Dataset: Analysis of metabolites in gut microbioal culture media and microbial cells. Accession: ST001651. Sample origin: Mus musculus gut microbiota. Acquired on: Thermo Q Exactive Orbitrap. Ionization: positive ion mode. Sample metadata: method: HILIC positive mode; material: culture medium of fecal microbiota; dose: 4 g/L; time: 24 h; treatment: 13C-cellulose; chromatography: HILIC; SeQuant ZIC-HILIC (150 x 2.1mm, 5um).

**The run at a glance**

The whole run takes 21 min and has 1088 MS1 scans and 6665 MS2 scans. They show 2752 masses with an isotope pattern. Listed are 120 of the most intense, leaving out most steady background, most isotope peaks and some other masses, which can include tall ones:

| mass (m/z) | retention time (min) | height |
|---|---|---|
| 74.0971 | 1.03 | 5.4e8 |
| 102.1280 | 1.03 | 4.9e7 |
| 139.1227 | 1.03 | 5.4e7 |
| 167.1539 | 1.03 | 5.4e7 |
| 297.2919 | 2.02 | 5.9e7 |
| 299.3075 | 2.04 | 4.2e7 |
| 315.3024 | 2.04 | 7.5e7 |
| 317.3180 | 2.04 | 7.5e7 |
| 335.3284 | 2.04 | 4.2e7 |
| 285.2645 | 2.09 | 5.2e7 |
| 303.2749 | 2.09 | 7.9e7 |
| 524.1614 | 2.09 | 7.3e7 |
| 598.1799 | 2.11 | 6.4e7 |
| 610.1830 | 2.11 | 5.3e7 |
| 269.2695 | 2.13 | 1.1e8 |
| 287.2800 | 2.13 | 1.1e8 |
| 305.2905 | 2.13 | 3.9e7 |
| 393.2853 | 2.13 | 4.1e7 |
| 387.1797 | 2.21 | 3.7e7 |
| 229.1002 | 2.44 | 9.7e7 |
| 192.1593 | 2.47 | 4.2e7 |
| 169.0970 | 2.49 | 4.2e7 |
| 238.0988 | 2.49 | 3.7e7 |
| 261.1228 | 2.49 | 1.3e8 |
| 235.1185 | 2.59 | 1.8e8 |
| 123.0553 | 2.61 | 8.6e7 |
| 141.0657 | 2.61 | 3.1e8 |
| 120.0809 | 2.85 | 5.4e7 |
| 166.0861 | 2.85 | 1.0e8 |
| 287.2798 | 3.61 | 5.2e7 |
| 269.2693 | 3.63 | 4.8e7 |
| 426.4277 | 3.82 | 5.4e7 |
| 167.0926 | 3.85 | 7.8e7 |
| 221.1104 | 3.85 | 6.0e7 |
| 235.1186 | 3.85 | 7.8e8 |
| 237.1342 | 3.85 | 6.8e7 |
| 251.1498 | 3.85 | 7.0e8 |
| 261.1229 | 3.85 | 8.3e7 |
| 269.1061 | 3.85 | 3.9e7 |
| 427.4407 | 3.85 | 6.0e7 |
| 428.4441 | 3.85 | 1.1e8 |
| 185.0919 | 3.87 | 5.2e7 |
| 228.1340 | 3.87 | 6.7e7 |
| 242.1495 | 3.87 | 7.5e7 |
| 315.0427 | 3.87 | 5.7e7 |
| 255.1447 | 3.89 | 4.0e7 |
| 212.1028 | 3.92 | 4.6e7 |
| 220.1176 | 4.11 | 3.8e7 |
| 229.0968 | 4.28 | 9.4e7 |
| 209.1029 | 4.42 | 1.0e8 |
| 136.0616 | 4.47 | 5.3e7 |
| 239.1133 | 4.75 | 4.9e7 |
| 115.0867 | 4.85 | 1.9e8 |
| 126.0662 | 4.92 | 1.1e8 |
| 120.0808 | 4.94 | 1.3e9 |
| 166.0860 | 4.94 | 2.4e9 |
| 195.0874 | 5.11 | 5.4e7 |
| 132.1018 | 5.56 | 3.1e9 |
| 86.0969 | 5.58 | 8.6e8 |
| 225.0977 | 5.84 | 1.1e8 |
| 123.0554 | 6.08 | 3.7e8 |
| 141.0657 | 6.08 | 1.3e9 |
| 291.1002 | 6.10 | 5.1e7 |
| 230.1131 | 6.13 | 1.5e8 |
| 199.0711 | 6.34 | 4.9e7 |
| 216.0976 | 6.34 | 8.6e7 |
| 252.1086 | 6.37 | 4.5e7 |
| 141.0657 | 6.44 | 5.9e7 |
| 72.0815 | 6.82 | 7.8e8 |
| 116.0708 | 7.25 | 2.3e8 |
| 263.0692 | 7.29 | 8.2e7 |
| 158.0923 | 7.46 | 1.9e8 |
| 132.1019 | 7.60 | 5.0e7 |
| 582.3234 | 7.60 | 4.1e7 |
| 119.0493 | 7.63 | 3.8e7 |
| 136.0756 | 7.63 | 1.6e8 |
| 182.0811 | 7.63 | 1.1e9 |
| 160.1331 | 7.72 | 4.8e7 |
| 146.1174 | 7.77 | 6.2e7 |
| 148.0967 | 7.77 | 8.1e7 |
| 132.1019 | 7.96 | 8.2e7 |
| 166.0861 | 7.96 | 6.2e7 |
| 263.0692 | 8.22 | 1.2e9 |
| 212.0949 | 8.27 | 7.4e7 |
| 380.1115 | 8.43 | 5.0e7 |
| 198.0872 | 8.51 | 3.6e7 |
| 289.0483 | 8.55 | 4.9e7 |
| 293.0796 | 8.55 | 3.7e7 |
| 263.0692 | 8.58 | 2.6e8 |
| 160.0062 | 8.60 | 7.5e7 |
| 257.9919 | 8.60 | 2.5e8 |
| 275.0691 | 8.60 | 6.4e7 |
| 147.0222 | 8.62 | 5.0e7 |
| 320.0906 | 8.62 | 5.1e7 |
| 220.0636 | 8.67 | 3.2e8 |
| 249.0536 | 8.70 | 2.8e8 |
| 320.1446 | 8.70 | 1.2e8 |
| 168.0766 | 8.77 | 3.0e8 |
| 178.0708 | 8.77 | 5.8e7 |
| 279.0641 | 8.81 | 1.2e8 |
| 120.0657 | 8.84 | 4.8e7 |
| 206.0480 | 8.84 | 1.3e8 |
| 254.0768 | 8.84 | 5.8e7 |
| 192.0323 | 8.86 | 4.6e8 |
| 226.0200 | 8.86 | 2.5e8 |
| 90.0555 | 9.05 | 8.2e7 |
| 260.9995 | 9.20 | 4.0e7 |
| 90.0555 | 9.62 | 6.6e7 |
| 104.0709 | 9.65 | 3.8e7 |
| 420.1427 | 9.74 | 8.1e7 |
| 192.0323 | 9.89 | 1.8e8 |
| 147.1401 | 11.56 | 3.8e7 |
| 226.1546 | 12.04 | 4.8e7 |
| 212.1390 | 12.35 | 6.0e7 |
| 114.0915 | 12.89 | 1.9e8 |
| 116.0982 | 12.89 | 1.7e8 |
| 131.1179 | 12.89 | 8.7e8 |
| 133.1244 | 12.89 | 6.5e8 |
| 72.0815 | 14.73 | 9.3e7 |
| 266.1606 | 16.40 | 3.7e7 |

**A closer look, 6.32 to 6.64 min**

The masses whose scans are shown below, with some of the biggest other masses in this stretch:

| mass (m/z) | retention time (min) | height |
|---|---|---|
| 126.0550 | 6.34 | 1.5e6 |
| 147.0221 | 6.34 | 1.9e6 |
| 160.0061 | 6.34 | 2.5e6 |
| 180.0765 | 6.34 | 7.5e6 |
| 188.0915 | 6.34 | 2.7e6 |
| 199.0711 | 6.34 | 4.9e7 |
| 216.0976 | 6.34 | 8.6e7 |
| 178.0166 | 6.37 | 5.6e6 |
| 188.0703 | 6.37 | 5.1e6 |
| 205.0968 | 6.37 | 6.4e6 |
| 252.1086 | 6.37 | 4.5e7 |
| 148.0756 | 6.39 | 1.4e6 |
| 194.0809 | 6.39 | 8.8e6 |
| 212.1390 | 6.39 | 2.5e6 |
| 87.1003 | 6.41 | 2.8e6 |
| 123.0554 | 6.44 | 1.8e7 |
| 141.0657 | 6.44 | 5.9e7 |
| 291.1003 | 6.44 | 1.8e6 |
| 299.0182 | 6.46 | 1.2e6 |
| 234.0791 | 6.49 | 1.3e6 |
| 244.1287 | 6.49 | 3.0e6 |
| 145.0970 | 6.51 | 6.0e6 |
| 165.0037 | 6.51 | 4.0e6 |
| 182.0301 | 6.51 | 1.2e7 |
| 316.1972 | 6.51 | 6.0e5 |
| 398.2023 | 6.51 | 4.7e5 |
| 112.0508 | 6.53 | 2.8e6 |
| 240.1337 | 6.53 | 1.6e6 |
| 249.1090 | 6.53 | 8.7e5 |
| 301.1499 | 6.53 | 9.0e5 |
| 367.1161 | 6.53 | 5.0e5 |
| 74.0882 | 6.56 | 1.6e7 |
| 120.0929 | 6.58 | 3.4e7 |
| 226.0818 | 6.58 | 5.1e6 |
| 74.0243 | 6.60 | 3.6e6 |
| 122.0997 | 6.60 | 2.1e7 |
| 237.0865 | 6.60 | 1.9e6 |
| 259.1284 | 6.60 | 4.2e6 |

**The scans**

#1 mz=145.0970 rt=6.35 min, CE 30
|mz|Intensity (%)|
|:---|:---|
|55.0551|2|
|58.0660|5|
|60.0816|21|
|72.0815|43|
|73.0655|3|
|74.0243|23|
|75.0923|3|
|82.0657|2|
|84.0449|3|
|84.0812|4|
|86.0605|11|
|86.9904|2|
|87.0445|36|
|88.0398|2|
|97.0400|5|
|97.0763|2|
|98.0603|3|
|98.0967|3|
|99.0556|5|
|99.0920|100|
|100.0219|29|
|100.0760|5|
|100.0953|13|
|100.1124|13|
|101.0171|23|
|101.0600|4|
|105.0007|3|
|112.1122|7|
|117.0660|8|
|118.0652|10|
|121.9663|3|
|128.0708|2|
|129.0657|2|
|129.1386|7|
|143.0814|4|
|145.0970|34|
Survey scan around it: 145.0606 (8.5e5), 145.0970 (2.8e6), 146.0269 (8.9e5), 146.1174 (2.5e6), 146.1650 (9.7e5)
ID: Likely formula C6H12N2O2 ([M+H]+, ion C6H13N2O2+).
Peak assignments:
- 145.0970 C6H13N2O2+ (precursor)
- 117.0660 C4H9N2O2+ (C2H4 lost)
- 100.0760 C5H10NO+ (CH3NO lost)
- 99.0920 C5H11N2+ (CH2O2 lost)
- 99.0556 C4H7N2O+ (C2H6O lost)
- 97.0400 C4H5N2O+
- 87.0445 C4H7O2+ (C2H6N2 lost)
- 86.0605 C4H8NO+ (C2H5NO lost)
- 74.0243 C2H4NO2+ (C4H9N lost)
- 72.0815 C4H10N+ (C2H3NO2 lost)
- 60.0816 C3H10N+ (C3H3NO2 lost)
- 58.0660 C3H8N+ (C3H5NO2 lost)

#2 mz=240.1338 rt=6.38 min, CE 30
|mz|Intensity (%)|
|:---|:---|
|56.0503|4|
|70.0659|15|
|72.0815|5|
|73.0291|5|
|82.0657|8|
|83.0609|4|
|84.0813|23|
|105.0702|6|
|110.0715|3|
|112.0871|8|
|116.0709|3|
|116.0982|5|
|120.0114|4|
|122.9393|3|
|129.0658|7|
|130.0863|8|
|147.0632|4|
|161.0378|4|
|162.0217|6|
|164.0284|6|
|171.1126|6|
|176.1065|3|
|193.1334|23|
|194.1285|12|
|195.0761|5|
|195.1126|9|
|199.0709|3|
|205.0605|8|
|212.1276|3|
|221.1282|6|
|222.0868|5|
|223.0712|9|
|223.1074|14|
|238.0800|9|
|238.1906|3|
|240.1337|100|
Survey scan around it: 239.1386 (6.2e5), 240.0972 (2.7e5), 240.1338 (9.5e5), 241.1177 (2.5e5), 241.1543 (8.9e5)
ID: Ion formula probably C11H18N3O3+.
Peak assignments:
- 240.1337 C11H18N3O3+ (precursor)
- 223.1074 C11H15N2O3+ (NH3 lost)
- 195.1126 C10H15N2O2+ (CH3NO lost)
- 195.0761 C9H11N2O3+ (C2H7N lost)
- 194.1285 C10H16N3O+ (CH2O2 lost)
- 171.1126 C8H15N2O2+ (C3H3NO lost)
- 130.0863 C6H12NO2+
- 129.0658 C5H9N2O2+
- 116.0709 C5H10NO2+
- 112.0871 C5H10N3+
- 110.0715 C5H8N3+
- 105.0702 C8H9+
- 84.0813 C5H10N+
- 83.0609 C4H7N2+
- 82.0657 C5H8N+
- 73.0291 C3H5O2+
- 72.0815 C4H10N+
- 70.0659 C4H8N+
- 56.0503 C3H6N+

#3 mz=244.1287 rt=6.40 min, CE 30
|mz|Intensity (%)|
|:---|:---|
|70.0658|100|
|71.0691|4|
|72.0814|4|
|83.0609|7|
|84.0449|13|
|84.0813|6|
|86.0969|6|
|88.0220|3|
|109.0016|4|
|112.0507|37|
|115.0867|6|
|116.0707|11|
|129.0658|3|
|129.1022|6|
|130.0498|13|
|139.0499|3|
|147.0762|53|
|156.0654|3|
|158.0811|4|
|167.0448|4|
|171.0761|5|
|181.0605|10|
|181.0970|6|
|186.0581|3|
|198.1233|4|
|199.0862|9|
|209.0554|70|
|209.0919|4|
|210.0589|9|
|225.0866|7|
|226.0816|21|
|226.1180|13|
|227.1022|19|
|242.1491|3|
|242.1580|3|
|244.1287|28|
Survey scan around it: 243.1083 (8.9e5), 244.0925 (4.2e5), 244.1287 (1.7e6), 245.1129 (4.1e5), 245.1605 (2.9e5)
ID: Pro-Gln, NC(=O)CCC(NC(=O)C1CCCN1)C(=O)O or a close isomer (C10H17N3O4, [M+H]+). Likely class: Carboxylic acids and derivatives.
Peak assignments:
- 244.1287 C10H18N3O4+ (precursor)
- 227.1022 C10H15N2O4+ (NH3 lost)
- 226.1180 C10H16N3O3+ (H2O lost)
- 198.1233 C9H16N3O2+ (CH2O2 lost)
- 181.0970 C9H13N2O2+ (CH5NO2 lost)
- 181.0605 C8H9N2O3+
- 171.0761 C7H11N2O3+ (C3H7NO lost)
- 147.0762 C5H11N2O3+ (C5H7NO lost)
- 130.0498 C5H8NO3+
- 129.1022 C6H13N2O+
- 116.0707 C5H10NO2+
- 115.0867 C5H11N2O+
- 112.0507 C4H6N3O+
- 86.0969 C5H12N+
- 84.0813 C5H10N+
- 84.0449 C4H6NO+
- 83.0609 C4H7N2+
- 72.0814 C4H10N+
- 70.0658 C4H8N+
Candidates for C10H17N3O4 [M+H]+, with the chance of each:
- Pro-Gln, NC(=O)CCC(NC(=O)C1CCCN1)C(=O)O, p=0.41
- something else, p=0.59

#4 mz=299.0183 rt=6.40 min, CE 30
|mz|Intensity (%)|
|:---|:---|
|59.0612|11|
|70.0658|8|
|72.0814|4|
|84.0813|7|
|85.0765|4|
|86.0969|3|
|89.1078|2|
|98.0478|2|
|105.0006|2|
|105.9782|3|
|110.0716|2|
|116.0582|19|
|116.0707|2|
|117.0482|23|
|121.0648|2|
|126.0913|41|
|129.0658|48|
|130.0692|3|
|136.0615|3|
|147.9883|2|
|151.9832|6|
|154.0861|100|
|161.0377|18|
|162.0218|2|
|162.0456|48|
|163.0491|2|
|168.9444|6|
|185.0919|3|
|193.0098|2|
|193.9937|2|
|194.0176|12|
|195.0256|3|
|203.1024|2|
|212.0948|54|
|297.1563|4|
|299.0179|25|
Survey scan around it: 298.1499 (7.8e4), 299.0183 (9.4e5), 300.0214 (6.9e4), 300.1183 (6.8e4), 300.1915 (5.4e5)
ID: Low-mass fragments fit 129.0658 C5H9N2O2+, 84.0813 C5H10N+, 70.0658 C4H8N+. No confident formula. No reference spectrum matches.

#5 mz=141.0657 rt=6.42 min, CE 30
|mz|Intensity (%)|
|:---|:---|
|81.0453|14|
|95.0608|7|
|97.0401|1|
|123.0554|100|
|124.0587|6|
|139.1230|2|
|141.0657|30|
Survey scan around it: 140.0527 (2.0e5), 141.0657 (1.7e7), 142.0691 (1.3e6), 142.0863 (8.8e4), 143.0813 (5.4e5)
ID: [M+H]+ of C6H8N2O2; best candidate, uncertain: imidazole propionate, O=C(O)CCc1c[nH]cn1. Likely class: Azoles.
Peak assignments:
- 141.0657 C6H9N2O2+ (precursor)
- 123.0554 C6H7N2O+ (H2O lost)
- 95.0608 C5H7N2+ (CH2O2 lost)
- 81.0453 C4H5N2+ (C2H4O2 lost)
Candidates for C6H8N2O2 [M+H]+, with the chance of each:
- imidazole propionate, O=C(O)CCc1c[nH]cn1, p=0.53
- 2-(1,2-dihydropyrazin-2-yl)acetic acid, O=C(O)CC1C=NC=CN1, p=0.05
- something else, p=0.42

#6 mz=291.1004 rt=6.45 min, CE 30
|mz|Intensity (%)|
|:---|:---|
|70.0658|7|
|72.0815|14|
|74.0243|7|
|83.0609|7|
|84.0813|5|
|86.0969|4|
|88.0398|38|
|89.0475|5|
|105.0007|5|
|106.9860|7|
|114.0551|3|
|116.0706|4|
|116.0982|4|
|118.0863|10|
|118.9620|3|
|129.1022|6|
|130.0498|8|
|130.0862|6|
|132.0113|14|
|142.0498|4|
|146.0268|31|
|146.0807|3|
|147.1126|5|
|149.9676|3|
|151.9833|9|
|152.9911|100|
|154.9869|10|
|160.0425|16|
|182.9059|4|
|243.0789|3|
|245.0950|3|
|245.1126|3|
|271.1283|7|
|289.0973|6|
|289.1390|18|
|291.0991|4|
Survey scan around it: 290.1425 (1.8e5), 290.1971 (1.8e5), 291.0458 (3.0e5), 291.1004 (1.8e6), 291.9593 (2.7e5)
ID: Likely formula C11H18N2O5S ([M+H]+, ion C11H19N2O5S+).

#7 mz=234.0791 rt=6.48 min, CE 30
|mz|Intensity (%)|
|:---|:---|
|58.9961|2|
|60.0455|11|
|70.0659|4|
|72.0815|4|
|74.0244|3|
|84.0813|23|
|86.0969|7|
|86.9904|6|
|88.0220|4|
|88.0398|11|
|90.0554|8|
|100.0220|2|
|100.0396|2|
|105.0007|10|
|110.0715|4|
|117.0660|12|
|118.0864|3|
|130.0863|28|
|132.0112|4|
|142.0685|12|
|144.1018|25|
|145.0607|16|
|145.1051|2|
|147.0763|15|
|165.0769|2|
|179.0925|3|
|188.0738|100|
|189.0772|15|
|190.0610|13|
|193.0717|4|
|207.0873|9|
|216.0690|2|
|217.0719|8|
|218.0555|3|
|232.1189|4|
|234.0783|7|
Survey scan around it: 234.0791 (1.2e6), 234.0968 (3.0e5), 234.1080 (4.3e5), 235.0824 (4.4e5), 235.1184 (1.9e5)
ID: Mass differences fit CH2O2 to 188.0738. Low-mass fragments fit 144.1018 C7H14NO2+, 130.0863 C6H12NO2+, 90.0554 C3H8NO2+, 88.0398 C3H6NO2+, 86.0969 C5H12N+, 84.0813 C5H10N+. Often a marker: 84.0813 (lysine or pipecolate immonium); isomers are possible. No confident formula. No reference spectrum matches.

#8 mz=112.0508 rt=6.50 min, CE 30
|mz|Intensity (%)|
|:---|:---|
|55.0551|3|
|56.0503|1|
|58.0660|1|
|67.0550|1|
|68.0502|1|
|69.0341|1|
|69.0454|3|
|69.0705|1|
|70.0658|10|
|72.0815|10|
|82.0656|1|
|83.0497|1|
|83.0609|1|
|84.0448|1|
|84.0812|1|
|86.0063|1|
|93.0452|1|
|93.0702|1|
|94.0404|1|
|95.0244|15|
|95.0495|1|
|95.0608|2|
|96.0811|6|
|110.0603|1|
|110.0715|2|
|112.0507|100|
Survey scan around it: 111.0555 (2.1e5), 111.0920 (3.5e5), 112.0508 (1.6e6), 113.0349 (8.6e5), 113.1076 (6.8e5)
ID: Likely formula C4H5N3O ([M+H]+, ion C4H6N3O+).

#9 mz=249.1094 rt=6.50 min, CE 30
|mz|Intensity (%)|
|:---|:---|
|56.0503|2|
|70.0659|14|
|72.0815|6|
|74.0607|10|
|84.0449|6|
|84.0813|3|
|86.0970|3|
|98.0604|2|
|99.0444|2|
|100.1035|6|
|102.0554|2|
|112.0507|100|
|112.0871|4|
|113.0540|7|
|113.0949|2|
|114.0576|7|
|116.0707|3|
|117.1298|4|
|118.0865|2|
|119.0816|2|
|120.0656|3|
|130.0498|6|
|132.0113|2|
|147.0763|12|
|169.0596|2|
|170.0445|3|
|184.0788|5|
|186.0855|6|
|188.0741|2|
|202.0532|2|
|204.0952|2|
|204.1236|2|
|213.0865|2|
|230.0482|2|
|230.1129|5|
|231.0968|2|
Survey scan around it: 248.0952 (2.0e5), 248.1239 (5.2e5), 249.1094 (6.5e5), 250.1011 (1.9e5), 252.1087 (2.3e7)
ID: Low-mass fragments fit 147.0763 C5H11N2O3+, 130.0498 C5H8NO3+, 112.0507 C4H6N3O+, 84.0449 C4H6NO+, 74.0607 C3H8NO+, 72.0815 C4H10N+, 70.0659 C4H8N+. Ranked ion formulas (unconfirmed): C10H13N6O2+ 0.22. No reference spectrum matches.

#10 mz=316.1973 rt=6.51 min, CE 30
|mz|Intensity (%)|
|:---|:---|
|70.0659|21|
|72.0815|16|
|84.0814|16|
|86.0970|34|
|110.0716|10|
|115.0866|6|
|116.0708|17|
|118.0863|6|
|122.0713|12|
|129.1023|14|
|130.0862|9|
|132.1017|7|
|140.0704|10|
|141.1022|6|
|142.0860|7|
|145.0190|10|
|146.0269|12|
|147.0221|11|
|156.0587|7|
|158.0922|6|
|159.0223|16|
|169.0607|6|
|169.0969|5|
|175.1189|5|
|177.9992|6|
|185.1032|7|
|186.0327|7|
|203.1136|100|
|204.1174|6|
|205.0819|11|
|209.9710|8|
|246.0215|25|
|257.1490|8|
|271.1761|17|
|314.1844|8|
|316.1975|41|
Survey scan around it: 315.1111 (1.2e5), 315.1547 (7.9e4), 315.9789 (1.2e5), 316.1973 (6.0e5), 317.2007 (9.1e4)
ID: Ion formula probably C13H26N5O4+.
Peak assignments:
- 316.1975 C13H26N5O4+ (precursor)
- 271.1761 C12H23N4O3+ (CH3NO lost)
- 257.1490 C12H21N2O4+ (CH5N3 lost)
- 203.1136 C7H15N4O3+
- 185.1032 C7H13N4O2+
- 175.1189 C6H15N4O2+
- 169.0969 C8H13N2O2+
- 169.0607 C7H9N2O3+
- 158.0922 C6H12N3O2+
- 142.0860 C7H12NO2+
- 141.1022 C7H13N2O+
- 140.0704 C7H10NO2+
- 132.1017 C6H14NO2+
- 130.0862 C6H12NO2+
- 129.1023 C6H13N2O+
- 122.0713 C6H8N3+
- 118.0863 C5H12NO2+
- 116.0708 C5H10NO2+
- 115.0866 C5H11N2O+
- 110.0716 C5H8N3+
- 86.0970 C5H12N+
- 84.0814 C5H10N+
- 72.0815 C4H10N+
- 70.0659 C4H8N+

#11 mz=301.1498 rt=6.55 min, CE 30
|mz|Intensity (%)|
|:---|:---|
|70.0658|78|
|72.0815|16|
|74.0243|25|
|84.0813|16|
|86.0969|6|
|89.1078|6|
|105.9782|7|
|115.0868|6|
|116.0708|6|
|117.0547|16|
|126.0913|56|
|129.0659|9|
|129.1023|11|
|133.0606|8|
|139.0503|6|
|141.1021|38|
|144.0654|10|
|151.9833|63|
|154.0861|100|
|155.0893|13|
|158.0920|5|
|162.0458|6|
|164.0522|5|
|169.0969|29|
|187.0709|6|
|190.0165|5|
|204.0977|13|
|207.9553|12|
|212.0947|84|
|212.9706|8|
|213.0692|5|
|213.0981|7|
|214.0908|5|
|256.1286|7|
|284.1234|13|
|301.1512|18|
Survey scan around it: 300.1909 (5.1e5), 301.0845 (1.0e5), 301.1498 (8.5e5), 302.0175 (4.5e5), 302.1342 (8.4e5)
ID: Mass differences fit NH3 to 284.1234. Low-mass fragments fit 158.0920 C6H12N3O2+, 144.0654 C6H10NO3+, 139.0503 C6H7N2O2+, 129.1023 C6H13N2O+, 129.0659 C5H9N2O2+, 126.0913 C7H12NO+, 116.0708 C5H10NO2+, 115.0868 C5H11N2O+, 89.1078 C4H13N2+, 86.0969 C5H12N+, 84.0813 C5H10N+, 74.0243 C2H4NO2+, 72.0815 C4H10N+, 70.0658 C4H8N+. Often a marker: 84.0813 (lysine or pipecolate immonium), 70.0658 (proline immonium); isomers are possible. No confident formula. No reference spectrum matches.

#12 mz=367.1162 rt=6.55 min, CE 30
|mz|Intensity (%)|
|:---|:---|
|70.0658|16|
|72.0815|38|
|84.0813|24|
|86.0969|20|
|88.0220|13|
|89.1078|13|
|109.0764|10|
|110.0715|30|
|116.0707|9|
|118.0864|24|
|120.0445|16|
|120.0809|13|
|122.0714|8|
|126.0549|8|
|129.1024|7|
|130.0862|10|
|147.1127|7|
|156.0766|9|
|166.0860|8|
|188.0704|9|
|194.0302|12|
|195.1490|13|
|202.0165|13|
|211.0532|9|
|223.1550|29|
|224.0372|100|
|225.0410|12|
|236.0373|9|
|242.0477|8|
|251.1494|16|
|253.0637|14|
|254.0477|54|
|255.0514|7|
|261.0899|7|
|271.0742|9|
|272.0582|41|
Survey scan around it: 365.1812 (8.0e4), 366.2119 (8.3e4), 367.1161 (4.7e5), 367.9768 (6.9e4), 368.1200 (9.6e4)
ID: Ranked ion formulas (unconfirmed): C13H23N2O8S+ 0.61. If right, neutral C13H22N2O8S, [M+H]+. If C13H23N2O8S+: assigned product ions: 272.0582 C11H14NO5S+, 271.0742 C11H15N2O4S+, 261.0899 C10H17N2O4S+, 254.0477 C11H12NO4S+, 253.0637 C11H13N2O3S+, 251.1494 C11H23O6+, 242.0477 C10H12NO4S+, 236.0373 C11H10NO3S+, 224.0372 C10H10NO3S+, 223.1550 C10H23O5+, 202.0165 C7H8NO4S+, 195.1490 C11H19N2O+, 194.0302 C5H8NO7+, 188.0704 C11H10NO2+, 166.0860 C9H12NO2+, 147.1127 C6H15N2O2+, 130.0862 C6H12NO2+, 129.1024 C6H13N2O+, 126.0549 C6H8NO2+, 120.0809 C8H10N+, 120.0445 C7H6NO+, 118.0864 C5H12NO2+, 116.0707 C5H10NO2+, 109.0764 C6H9N2+, 89.1078 C4H13N2+, 88.0220 C3H6NS+, 86.0969 C5H12N+, 84.0813 C5H10N+, 72.0815 C4H10N+, 70.0658 C4H8N+. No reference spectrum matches.

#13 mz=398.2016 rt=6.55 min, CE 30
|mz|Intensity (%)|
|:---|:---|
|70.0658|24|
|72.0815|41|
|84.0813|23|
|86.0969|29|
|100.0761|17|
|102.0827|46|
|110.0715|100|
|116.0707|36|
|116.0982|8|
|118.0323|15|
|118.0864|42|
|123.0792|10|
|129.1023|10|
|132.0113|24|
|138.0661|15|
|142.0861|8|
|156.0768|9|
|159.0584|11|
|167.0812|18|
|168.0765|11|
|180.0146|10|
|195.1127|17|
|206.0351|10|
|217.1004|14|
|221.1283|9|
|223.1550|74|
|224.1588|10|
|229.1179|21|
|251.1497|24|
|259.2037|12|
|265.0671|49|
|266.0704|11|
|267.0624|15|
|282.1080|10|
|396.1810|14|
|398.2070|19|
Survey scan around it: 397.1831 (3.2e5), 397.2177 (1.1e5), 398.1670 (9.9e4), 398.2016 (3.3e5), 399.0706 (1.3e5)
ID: Low-mass fragments fit 168.0765 C7H10N3O2+, 156.0768 C6H10N3O2+, 138.0661 C6H8N3O+, 129.1023 C6H13N2O+, 118.0864 C5H12NO2+, 116.0707 C5H10NO2+, 110.0715 C5H8N3+, 100.0761 C5H10NO+, 86.0969 C5H12N+, 84.0813 C5H10N+, 72.0815 C4H10N+, 70.0658 C4H8N+. Often a marker: 110.0715 (histidine immonium), 86.0969 (leucine or isoleucine immonium), 84.0813 (lysine or pipecolate immonium); isomers are possible. No confident formula. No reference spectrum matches.

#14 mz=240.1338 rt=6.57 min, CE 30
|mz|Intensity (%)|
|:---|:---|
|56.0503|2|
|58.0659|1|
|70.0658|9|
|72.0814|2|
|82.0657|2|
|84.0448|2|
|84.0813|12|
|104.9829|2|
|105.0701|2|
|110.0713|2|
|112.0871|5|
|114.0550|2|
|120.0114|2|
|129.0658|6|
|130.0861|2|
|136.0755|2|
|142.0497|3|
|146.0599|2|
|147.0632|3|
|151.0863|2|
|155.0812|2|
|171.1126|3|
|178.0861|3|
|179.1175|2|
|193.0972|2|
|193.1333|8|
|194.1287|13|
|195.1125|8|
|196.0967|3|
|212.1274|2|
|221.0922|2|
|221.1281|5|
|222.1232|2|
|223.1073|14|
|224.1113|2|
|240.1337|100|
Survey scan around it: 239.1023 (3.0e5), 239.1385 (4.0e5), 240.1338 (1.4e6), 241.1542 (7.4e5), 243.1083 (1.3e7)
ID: Ion formula probably C11H18N3O3+.
Peak assignments:
- 240.1337 C11H18N3O3+ (precursor)
- 223.1073 C11H15N2O3+ (NH3 lost)
- 222.1232 C11H16N3O2+ (H2O lost)
- 196.0967 C10H14NO3+ (CH4N2 lost)
- 195.1125 C10H15N2O2+ (CH3NO lost)
- 194.1287 C10H16N3O+ (CH2O2 lost)
- 193.0972 C10H13N2O2+ (CH5NO lost)
- 179.1175 C10H15N2O+ (CH3NO2 lost)
- 178.0861 C10H12NO2+ (CH6N2O lost)
- 171.1126 C8H15N2O2+ (C3H3NO lost)
- 155.0812 C7H11N2O2+ (C4H7NO lost)
- 151.0863 C8H11N2O+ (C3H7NO2 lost)
- 146.0599 C9H8NO+
- 142.0497 C6H8NO3+ (C5H10N2 lost)
- 136.0755 C8H10NO+
- 130.0861 C6H12NO2+
- 129.0658 C5H9N2O2+
- 114.0550 C5H8NO2+
- 112.0871 C5H10N3+
- 110.0713 C5H8N3+
- 105.0701 C8H9+
- 84.0813 C5H10N+
- 84.0448 C4H6NO+
- 82.0657 C5H8N+
- 72.0814 C4H10N+
- 70.0658 C4H8N+
- 58.0659 C3H8N+
- 56.0503 C3H6N+

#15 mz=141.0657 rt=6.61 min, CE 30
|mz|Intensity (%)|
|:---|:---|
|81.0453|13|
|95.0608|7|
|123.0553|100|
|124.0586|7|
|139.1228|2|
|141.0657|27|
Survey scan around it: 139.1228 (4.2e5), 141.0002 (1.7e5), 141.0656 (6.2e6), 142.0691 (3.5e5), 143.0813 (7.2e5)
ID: [M+H]+ of C6H8N2O2; best candidate, uncertain: imidazole propionate, O=C(O)CCc1c[nH]cn1. Likely class: Azoles.
Peak assignments:
- 141.0657 C6H9N2O2+ (precursor)
- 123.0553 C6H7N2O+ (H2O lost)
- 95.0608 C5H7N2+ (CH2O2 lost)
- 81.0453 C4H5N2+ (C2H4O2 lost)
Candidates for C6H8N2O2 [M+H]+, with the chance of each:
- imidazole propionate, O=C(O)CCc1c[nH]cn1, p=0.53
- 2-(1,2-dihydropyrazin-2-yl)acetic acid, O=C(O)CC1C=NC=CN1, p=0.05
- something else, p=0.42

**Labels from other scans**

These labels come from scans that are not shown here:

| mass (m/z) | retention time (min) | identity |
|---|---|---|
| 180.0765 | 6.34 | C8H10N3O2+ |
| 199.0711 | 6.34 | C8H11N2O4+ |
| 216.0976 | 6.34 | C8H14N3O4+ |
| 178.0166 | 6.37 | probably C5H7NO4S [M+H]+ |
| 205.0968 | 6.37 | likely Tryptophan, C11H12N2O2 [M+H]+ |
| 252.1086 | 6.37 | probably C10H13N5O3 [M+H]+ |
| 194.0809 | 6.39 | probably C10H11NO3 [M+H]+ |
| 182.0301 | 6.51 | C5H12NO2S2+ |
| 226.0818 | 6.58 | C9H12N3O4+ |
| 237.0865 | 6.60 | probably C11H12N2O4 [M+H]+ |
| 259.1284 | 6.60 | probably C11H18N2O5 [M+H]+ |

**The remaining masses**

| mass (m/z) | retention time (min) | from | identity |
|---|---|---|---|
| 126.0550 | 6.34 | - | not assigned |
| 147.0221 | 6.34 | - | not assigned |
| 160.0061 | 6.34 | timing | probably [M+H-H2O]+ of the molecule that gives 178.0166 (C5H7NO4S) |
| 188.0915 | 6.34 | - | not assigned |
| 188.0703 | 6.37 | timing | probably [M+H-NH3]+ of the molecule that gives 205.0968 (likely Tryptophan) |
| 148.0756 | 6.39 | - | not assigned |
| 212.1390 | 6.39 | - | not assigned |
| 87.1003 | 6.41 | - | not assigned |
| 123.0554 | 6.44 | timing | probably [M+H-H2O]+ of the molecule that gives 141.0657 (tentatively imidazole propionate) |
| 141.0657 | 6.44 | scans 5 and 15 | tentatively imidazole propionate, C6H8N2O2 [M+H]+ |
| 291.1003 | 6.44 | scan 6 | probably C11H18N2O5S [M+H]+ |
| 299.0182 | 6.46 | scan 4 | not assigned |
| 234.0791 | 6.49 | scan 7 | not assigned |
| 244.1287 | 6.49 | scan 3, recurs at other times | Pro-Gln or an isomer, C10H17N3O4 [M+H]+ (perhaps background, or a peak's tail) |
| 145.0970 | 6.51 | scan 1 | probably C6H12N2O2 [M+H]+ |
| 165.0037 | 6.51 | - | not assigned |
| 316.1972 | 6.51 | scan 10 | tentatively C13H26N5O4+ |
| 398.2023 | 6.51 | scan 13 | not assigned |
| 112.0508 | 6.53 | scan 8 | probably C4H5N3O [M+H]+ |
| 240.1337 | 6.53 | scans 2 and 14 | tentatively C11H18N3O3+ |
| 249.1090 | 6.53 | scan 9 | not assigned |
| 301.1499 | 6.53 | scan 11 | not assigned |
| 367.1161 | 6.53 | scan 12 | not assigned |
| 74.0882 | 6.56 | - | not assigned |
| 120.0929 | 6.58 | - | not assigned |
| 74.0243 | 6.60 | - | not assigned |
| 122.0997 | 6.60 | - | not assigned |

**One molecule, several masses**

- At 6.37 min, 2 masses probably come from one molecule, likely Tryptophan (C11H12N2O2): 205.0968 [M+H]+ and 188.0703 [M+H-NH3]+.
- At 6.37 min, 2 masses probably come from one molecule, C5H7NO4S: 178.0166 [M+H]+ and 160.0061 [M+H-H2O]+.
- At 6.44 min, 2 masses probably come from one molecule, tentatively imidazole propionate (C6H8N2O2): 141.0657 [M+H]+ and 123.0554 [M+H-H2O]+.